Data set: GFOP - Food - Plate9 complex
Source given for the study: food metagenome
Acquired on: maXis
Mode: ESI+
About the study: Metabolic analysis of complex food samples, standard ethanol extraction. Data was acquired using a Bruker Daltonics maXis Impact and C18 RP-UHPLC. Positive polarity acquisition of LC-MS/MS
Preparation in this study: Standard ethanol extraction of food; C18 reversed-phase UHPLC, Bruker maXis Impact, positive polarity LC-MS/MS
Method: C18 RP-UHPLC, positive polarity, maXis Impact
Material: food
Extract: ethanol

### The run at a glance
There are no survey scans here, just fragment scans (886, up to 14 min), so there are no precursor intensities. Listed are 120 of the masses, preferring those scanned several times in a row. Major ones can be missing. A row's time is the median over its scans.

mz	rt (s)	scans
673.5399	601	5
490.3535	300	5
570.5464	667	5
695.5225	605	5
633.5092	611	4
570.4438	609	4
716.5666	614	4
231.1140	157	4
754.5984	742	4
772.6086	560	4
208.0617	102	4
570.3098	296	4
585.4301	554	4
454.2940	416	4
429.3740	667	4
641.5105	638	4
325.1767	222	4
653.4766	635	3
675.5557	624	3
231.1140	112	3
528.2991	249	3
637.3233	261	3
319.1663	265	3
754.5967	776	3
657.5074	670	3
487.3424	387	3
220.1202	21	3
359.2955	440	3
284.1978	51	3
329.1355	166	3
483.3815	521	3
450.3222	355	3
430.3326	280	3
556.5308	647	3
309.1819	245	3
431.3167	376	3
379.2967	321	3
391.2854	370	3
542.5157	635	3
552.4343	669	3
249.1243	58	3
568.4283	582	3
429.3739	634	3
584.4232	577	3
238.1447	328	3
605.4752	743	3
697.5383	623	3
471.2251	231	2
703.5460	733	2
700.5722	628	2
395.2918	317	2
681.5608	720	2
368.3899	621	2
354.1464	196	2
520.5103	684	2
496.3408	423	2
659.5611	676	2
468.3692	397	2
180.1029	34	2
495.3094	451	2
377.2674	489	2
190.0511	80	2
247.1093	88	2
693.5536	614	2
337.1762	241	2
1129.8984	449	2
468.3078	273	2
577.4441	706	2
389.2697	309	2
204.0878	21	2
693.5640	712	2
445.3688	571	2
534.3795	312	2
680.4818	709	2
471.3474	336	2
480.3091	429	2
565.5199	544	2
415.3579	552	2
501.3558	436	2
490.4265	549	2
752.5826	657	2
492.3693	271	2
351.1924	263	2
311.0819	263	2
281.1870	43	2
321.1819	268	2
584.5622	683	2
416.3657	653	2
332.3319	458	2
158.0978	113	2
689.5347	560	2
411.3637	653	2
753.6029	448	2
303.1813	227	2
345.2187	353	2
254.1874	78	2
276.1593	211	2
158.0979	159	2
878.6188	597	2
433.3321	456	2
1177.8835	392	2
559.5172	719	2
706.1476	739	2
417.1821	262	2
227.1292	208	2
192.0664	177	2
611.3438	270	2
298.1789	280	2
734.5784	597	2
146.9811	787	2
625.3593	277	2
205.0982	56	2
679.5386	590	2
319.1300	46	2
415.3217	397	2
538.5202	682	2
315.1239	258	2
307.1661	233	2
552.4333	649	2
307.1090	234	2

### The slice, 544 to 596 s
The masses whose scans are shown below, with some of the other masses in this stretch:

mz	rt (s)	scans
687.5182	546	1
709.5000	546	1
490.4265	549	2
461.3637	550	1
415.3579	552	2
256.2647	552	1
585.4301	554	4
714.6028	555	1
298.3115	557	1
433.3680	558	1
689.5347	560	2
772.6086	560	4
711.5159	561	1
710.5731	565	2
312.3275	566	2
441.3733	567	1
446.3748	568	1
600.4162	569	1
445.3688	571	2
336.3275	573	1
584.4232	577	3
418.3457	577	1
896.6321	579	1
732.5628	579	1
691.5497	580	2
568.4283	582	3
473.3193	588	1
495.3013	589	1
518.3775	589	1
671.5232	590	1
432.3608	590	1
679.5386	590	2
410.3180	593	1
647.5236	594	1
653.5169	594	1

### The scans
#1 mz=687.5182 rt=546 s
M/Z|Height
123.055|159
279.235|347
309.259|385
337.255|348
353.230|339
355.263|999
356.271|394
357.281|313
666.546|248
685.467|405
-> No confident formula. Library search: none.

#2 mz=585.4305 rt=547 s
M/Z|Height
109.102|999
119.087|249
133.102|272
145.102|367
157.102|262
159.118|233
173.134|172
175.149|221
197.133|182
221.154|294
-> Assigned product ions: 221.154 C14H21O2+, 145.102 C11H13+, 109.102 C8H13+. Likely formula C40H56O3 ([M+H]+, ion C40H57O3+). Likely class: Prenol lipids.
Chance of each structure for C40H56O3 [M+H]+:
  Antheraxanthin, CC(C=CC=C(C)C=CC1=C(C)CC(O)CC1(C)C)=CC=CC=C(C)C=CC=C(C)C=CC12OC1(C)CC(O)CC2(C)C (0.24)
  capsanthin, CC(C=CC=C(C)C=CC(=O)C1(C)CC(O)CC1(C)C)=CC=CC=C(C)C=CC=C(C)C=CC1=C(C)CC(O)CC1(C)C (0.21)
  CC(=O)CCCC(C)(C)C(=O)C=CC(C)=CC=CC(C)=CC=CC=C(C)C=CC=C(C)C=CC12OC1(C)CCCC2(C)C (0.04)
  other (0.51)

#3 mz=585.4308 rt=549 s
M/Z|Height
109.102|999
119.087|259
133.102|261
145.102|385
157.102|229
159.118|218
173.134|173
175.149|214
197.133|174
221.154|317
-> Peaks explained: 221.154 C14H21O2+, 157.102 C12H13+, 145.102 C11H13+, 133.102 C10H13+, 119.087 C9H11+, 109.102 C8H13+. Likely formula C40H56O3 ([M+H]+, ion C40H57O3+). Likely class: Prenol lipids.
Chance of each structure for C40H56O3 [M+H]+:
  Antheraxanthin, CC(C=CC=C(C)C=CC1=C(C)CC(O)CC1(C)C)=CC=CC=C(C)C=CC=C(C)C=CC12OC1(C)CC(O)CC2(C)C (0.24)
  capsanthin, CC(C=CC=C(C)C=CC(=O)C1(C)CC(O)CC1(C)C)=CC=CC=C(C)C=CC=C(C)C=CC1=C(C)CC(O)CC1(C)C (0.21)
  CC(=O)CCCC(C)(C)C(=O)C=CC(C)=CC=CC(C)=CC=CC=C(C)C=CC=C(C)C=CC12OC1(C)CCCC2(C)C (0.04)
  other (0.51)

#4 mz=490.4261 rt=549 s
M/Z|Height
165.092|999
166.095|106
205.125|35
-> Tentative formulas, best first: C31H56NO3+ 0.38. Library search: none.

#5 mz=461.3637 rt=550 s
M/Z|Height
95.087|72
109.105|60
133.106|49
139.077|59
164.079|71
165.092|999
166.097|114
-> Peaks explained: 165.092 C10H13O2+, 139.077 C8H11O2+, 95.087 C7H11+. Ion formula probably C29H49O4+.

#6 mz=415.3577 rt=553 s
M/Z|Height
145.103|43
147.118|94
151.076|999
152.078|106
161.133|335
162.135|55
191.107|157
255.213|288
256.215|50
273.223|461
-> Ion formula probably C28H47O2+. Likely class: Prenol lipids. A better scan would help confirm this.
Chance of each structure for C28H46O2 [M+H]+:
  CC(C)=CCCC(C)CCCC(C)CCCC1(C)CCc2cc(O)c(C)c(C)c2O1 (0.23)
  CC(C)=CCCC(C)CCCC(C)CCCC1(C)CCc2c(C)c(O)cc(C)c2O1 (0.11)
  other (0.66)

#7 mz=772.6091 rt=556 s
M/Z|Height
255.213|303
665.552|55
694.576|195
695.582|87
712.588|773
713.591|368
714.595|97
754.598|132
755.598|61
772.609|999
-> Losses from the precursor: H2O to 754.598, C2H4O2 to 712.588. No confident formula. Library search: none.

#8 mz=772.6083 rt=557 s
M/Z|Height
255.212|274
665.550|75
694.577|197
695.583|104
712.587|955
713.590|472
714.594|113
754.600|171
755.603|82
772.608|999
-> Losses from the precursor: H2O to 754.600, C2H4O2 to 712.587. No confident formula. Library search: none.

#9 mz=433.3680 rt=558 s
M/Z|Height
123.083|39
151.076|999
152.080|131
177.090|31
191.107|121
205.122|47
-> Assigned ions: 205.122 C13H17O2+, 191.107 C12H15O2+, 151.076 C9H11O2+. Likely formula C28H48O3 ([M+H]+, ion C28H49O3+). Likely class: Prenol lipids.

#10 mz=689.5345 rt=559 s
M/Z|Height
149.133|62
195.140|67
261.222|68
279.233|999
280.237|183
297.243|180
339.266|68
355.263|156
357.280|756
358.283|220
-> Small ions: 149.133 C11H17+. No confident formula. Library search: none.

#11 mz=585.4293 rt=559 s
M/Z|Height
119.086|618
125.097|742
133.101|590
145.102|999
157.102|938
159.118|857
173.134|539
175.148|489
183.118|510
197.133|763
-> Fragment formulas: 197.133 C15H17+, 159.118 C12H15+, 157.102 C12H13+, 145.102 C11H13+, 125.097 C8H13O+, 119.086 C9H11+. Likely formula C40H56O3 ([M+H]+, ion C40H57O3+). Likely class: Prenol lipids.
Chance of each structure for C40H56O3 [M+H]+:
  Antheraxanthin, CC(C=CC=C(C)C=CC1=C(C)CC(O)CC1(C)C)=CC=CC=C(C)C=CC=C(C)C=CC12OC1(C)CC(O)CC2(C)C (0.24)
  capsanthin, CC(C=CC=C(C)C=CC(=O)C1(C)CC(O)CC1(C)C)=CC=CC=C(C)C=CC=C(C)C=CC1=C(C)CC(O)CC1(C)C (0.21)
  CC(=O)CCCC(C)(C)C(=O)C=CC(C)=CC=CC(C)=CC=CC=C(C)C=CC=C(C)C=CC12OC1(C)CCCC2(C)C (0.04)
  other (0.51)

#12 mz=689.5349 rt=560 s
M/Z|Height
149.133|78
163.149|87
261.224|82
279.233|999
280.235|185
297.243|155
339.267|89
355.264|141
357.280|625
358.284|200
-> Small ions: 163.149 C12H19+, 149.133 C11H17+. No confident formula. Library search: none.

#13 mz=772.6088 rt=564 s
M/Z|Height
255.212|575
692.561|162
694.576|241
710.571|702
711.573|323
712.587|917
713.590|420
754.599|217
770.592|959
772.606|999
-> Losses from the precursor: H2O to 754.599, C2H4O2 to 712.587. No confident formula. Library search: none.

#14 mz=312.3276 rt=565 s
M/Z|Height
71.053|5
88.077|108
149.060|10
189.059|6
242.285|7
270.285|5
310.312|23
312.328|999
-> Likely formula C20H41NO ([M+H]+, ion C20H42NO+).
Chance of each structure for C20H41NO [M+H]+:
  N-hexadecylbutanamide, CCCCCCCCCCCCCCCCNC(=O)CCC (0.15)
  N-hexadecyl-2-methylpropanamide, CCCCCCCCCCCCCCCCNC(=O)C(C)C (0.06)
  4-hexadecylmorpholine, CCCCCCCCCCCCCCCCN1CCOCC1 (0.04)
  other (0.75)

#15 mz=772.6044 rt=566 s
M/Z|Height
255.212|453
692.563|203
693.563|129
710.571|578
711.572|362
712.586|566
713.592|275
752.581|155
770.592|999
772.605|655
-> Losses from the precursor: C2H4O2 to 712.586. No confident formula. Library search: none.

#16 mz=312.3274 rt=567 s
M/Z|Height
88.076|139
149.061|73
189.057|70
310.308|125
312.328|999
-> The ion is C20H42NO+. A better scan would help confirm this.

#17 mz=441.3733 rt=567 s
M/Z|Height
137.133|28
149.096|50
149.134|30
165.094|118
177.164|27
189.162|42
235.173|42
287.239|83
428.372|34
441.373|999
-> Small ions: 149.134 C11H17+, 137.133 C10H17+. No confident formula. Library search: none.

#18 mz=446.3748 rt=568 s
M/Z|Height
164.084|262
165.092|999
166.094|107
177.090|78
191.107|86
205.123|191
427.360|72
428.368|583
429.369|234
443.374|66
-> Peaks explained: 428.368 C27H46N3O+, 205.123 C13H17O2+, 165.092 C10H13O2+. Formula only (level 4): C27H47N3O2, [M+H]+.

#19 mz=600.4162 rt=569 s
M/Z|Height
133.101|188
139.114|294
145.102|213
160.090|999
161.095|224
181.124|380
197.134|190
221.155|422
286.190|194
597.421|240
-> Small ions: 145.102 C11H13+. No confident formula. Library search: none.

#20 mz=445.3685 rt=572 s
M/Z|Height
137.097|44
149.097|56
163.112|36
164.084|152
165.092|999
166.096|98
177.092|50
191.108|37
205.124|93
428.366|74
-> Fragments: 205.124 C13H17O2+, 165.092 C10H13O2+, 149.097 C10H13O+. Likely formula C29H48O3 ([M+H]+, ion C29H49O3+). Likely class: Prenol lipids.
Chance of each structure for C29H48O3 [M+H]+:
  Cc1c(C)c2c(c(C)c1O)CC(=O)C(C)(CCCC(C)CCCC(C)CCCC(C)C)O2 (0.17)
  Cc1c(C)c2c(c(C)c1O)CCC(C)(CCCC(C)CCCC(C)CCCC1(C)CO1)O2 (in silico) (0.06)
  other (0.77)

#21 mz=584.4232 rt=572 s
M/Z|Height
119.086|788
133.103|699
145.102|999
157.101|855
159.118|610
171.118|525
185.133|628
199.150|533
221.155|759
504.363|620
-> Small ions: 159.118 C12H15+, 157.101 C12H13+, 145.102 C11H13+, 133.103 C10H13+, 119.086 C9H11+. Tentative formulas, best first: C38H54N3O2+ 0.09. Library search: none.

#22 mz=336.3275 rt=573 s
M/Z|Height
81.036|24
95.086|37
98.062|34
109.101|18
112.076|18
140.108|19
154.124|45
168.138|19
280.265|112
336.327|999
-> Losses from the precursor: C4H8 to 280.265. Assigned ions: 280.265 C18H34NO+, 154.124 C9H16NO+, 140.108 C8H14NO+, 112.076 C6H10NO+, 98.062 C5H8NO+, 95.086 C7H11+. Probably FA 18:2 amide of isobutylamine, C22H41NO, as [M+H]+.

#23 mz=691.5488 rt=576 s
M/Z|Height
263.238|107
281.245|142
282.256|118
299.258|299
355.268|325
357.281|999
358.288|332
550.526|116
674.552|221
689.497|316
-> No confident formula. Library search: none.

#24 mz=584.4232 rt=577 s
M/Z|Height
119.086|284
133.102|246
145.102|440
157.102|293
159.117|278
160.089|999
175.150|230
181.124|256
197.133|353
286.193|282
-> Small ions: 159.117 C12H15+, 157.102 C12H13+, 145.102 C11H13+, 133.102 C10H13+, 119.086 C9H11+. No confident formula. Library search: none.

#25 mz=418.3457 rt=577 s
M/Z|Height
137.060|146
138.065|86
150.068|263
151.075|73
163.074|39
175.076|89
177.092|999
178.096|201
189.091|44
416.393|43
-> Tentative formulas, best first: C23H49NO3P+ 0.10; C25H44N3O2+ 0.09. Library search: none.

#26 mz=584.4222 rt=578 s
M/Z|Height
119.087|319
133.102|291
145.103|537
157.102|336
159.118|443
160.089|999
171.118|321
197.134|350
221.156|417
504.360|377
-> Small ions: 171.118 C13H15+, 159.118 C12H15+, 157.102 C12H13+, 145.103 C11H13+, 133.102 C10H13+. No confident formula. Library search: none.

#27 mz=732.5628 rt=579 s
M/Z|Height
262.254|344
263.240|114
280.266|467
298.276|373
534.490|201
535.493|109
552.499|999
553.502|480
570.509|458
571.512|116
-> Assigned product ions: 552.499 C34H66NO4+, 298.276 C18H36NO2+, 280.266 C18H34NO+. Likely formula C40H77NO10 ([M+H]+, ion C40H78NO10+). Likely class: Sphingolipids.

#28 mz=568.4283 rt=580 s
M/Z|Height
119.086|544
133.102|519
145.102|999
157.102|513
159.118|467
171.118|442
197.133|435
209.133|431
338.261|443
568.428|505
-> Small ions: 159.118 C12H15+, 157.102 C12H13+, 145.102 C11H13+, 133.102 C10H13+, 119.086 C9H11+. Tentative formulas, best first: C38H54N3O+ 0.11. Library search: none.

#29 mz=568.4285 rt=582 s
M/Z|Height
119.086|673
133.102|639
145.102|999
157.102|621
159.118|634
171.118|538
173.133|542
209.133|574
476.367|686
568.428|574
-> Small ions: 159.118 C12H15+, 157.102 C12H13+, 145.102 C11H13+, 133.102 C10H13+, 119.086 C9H11+. Tentative formulas, best first: C38H54N3O+ 0.09. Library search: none.

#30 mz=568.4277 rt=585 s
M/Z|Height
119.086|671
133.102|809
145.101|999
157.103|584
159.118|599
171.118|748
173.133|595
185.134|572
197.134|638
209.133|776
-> Small ions: 171.118 C13H15+, 159.118 C12H15+, 145.101 C11H13+, 133.102 C10H13+, 119.086 C9H11+. Tentative formulas, best first: C38H54N3O+ 0.12. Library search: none.

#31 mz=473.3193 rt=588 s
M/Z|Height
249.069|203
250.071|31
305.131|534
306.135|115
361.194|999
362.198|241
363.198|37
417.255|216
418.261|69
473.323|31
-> Assigned product ions: 417.255 C25H38O3P+, 361.194 C21H30O3P+, 305.131 C17H22O3P+, 249.069 C13H14O3P+. Likely formula C29H45O3P ([M+H]+, ion C29H46O3P+). Likely class: Benzene and substituted derivatives.
Chance of each structure for C29H45O3P [M+H]+:
  CC(C)(C)c1ccc(OP(C)(=O)Oc2ccc(C(C)(C)C)cc2C(C)(C)C)c(C(C)(C)C)c1 (0.25)
  bis(2,4-ditert-butylphenyl) methyl phosphite, COP(Oc1ccc(C(C)(C)C)cc1C(C)(C)C)Oc1ccc(C(C)(C)C)cc1C(C)(C)C (0.14)
  Cc1cc(C(C)(C)C)c(OP(O)Oc2ccc(C(C)(C)C)cc2C(C)(C)C)c(C(C)(C)C)c1 (0.11)
  other (0.50)

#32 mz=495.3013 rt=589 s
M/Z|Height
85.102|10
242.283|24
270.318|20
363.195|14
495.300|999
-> Appears at about the same time as scan 31, and together they fit one molecule, C29H45O3P, as [M+H]+ there and [M+Na]+ here. The ion is then C29H45NaO3P+.

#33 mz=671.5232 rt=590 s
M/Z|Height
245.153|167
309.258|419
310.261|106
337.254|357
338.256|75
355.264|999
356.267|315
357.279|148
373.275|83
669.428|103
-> Assigned product ions: 355.264 C24H35O2+, 309.258 C23H33+. Likely formula C42H70O6 ([M+H]+, ion C42H71O6+). Likely class: Steroids and steroid derivatives.

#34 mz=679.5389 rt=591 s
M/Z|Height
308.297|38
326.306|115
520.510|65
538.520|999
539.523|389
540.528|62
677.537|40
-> Losses from the precursor: C2H8NO4P to 538.520. Fragment formulas: 538.520 C34H68NO3+, 520.510 C34H66NO2+, 326.306 C20H40NO2+. A weak lead: PE-Cer 34:0;O3, C36H75N2O7P, [M+H]+.

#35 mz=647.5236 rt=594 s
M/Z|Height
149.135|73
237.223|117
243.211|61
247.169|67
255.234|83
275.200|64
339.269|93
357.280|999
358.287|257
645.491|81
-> Assigned ions: 357.280 C24H37O2+, 339.269 C24H35O+, 255.234 C16H31O2+, 247.169 C16H23O2+, 243.211 C18H27+, 237.223 C16H29O+. Ion C40H71O6+; neutral C40H70O6, RDBE 6; structure open.

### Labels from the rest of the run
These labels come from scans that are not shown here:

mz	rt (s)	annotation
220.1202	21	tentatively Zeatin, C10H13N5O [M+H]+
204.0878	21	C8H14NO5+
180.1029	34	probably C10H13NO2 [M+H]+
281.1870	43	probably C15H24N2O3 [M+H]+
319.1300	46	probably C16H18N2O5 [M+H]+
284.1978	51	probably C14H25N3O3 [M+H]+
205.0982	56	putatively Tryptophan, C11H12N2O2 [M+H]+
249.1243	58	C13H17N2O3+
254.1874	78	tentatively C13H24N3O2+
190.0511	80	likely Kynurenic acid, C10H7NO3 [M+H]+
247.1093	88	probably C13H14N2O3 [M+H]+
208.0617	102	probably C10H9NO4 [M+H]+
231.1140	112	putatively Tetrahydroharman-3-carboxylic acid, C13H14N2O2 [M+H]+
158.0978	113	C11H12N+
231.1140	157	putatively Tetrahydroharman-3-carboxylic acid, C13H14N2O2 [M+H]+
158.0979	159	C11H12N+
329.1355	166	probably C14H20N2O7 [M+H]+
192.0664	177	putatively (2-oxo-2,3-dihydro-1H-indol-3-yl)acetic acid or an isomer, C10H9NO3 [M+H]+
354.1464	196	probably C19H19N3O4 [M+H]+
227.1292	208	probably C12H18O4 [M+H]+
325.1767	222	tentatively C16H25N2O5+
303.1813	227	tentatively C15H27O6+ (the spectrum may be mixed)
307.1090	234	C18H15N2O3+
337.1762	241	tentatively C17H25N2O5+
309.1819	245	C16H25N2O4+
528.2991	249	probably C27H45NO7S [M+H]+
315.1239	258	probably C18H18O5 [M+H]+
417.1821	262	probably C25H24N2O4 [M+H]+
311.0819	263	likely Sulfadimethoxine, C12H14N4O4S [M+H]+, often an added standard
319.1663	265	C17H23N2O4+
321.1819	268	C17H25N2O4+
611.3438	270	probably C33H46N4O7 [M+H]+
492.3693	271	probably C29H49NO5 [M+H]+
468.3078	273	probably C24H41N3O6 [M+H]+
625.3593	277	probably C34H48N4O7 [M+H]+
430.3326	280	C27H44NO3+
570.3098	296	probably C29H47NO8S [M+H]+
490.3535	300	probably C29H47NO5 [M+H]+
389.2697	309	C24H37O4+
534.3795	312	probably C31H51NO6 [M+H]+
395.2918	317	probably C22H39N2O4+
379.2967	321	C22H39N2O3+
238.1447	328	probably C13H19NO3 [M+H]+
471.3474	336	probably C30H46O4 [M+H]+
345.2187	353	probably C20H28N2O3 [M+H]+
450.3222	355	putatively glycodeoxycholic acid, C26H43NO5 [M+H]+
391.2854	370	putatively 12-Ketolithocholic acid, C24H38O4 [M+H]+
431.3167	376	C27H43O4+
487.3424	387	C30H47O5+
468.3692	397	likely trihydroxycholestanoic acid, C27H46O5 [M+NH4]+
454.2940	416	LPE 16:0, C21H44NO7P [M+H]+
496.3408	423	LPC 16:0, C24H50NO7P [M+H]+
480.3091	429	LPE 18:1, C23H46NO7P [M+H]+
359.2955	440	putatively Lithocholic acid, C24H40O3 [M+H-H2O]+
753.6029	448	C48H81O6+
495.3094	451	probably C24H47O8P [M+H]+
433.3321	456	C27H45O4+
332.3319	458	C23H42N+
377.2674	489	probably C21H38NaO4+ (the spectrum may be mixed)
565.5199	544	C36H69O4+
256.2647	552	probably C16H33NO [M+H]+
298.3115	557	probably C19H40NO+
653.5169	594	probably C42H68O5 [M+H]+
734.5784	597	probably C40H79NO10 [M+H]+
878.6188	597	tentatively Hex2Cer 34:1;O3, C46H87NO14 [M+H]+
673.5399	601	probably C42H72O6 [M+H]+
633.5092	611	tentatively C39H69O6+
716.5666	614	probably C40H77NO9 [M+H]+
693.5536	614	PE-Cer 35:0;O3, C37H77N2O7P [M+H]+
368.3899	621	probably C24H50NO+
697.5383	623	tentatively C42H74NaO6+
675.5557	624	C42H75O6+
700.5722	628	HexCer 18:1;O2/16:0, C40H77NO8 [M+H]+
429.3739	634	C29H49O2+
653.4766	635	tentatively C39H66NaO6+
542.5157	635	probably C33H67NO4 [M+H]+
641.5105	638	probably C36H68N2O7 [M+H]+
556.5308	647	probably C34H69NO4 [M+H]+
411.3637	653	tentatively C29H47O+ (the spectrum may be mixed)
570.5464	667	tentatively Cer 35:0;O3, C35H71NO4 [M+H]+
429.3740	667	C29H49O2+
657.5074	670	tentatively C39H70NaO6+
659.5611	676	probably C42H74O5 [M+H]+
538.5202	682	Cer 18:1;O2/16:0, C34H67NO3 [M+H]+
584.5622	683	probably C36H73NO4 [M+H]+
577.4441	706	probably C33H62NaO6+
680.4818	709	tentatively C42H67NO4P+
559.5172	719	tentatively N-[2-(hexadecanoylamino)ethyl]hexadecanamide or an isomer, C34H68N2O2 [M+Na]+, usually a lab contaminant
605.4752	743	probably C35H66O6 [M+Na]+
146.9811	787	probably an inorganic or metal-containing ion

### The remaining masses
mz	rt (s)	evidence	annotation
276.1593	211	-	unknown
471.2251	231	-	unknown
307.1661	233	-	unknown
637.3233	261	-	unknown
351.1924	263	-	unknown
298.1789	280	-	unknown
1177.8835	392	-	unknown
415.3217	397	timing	probably [M+H-2H2O]+ of the molecule that gives 468.3692 (likely trihydroxycholestanoic acid)
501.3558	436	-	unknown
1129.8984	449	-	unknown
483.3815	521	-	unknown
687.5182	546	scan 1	unknown
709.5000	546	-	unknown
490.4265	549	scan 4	unknown
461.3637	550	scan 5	tentatively C29H49O4+
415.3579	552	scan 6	tentatively C28H47O2+
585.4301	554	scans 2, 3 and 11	probably C40H56O3 [M+H]+
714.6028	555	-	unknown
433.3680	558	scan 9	probably C28H48O3 [M+H]+
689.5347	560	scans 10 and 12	unknown
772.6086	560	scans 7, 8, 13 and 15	unknown
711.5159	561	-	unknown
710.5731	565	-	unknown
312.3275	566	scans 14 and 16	probably C20H41NO [M+H]+
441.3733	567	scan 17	unknown
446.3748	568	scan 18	probably C27H47N3O2 [M+H]+
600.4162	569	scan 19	unknown
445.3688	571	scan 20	probably C29H48O3 [M+H]+
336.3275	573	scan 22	likely FA 18:2 amide of isobutylamine, C22H41NO [M+H]+
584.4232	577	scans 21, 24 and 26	unknown
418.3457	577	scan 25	unknown
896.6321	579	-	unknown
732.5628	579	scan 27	probably C40H77NO10 [M+H]+
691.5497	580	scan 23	unknown
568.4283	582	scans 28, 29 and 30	unknown
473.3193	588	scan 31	probably C29H45O3P [M+H]+
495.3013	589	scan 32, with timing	probably [M+Na]+ of the molecule that gives 473.3193 (C29H45O3P)
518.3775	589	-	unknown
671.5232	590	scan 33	probably C42H70O6 [M+H]+
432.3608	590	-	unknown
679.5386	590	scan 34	tentatively PE-Cer 34:0;O3, C36H75N2O7P [M+H]+
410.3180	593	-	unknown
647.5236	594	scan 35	C40H71O6+
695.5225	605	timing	probably [M+Na]+ of the molecule that gives 673.5399 (C42H72O6)
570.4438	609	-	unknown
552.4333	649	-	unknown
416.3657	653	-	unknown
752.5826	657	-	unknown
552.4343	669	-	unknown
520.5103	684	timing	probably [M+H-H2O]+ of the molecule that gives 538.5202 (Cer 18:1;O2/16:0)
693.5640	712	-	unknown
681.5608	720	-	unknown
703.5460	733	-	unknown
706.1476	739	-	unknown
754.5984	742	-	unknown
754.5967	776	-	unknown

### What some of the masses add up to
- At 397 s, 2 masses probably come from one molecule, likely trihydroxycholestanoic acid (C27H46O5): 468.3692 [M+NH4]+ and 415.3217 [M+H-2H2O]+.
- At 588 s, 2 masses probably come from one molecule, C29H45O3P: 473.3193 [M+H]+ and 495.3013 [M+Na]+.
- At 601 s, 2 masses probably come from one molecule, C42H72O6: 673.5399 [M+H]+ and 695.5225 [M+Na]+.
- At 682 s, 2 masses probably come from one molecule, Cer 18:1;O2/16:0 (C34H67NO3): 538.5202 [M+H]+ and 520.5103 [M+H-H2O]+.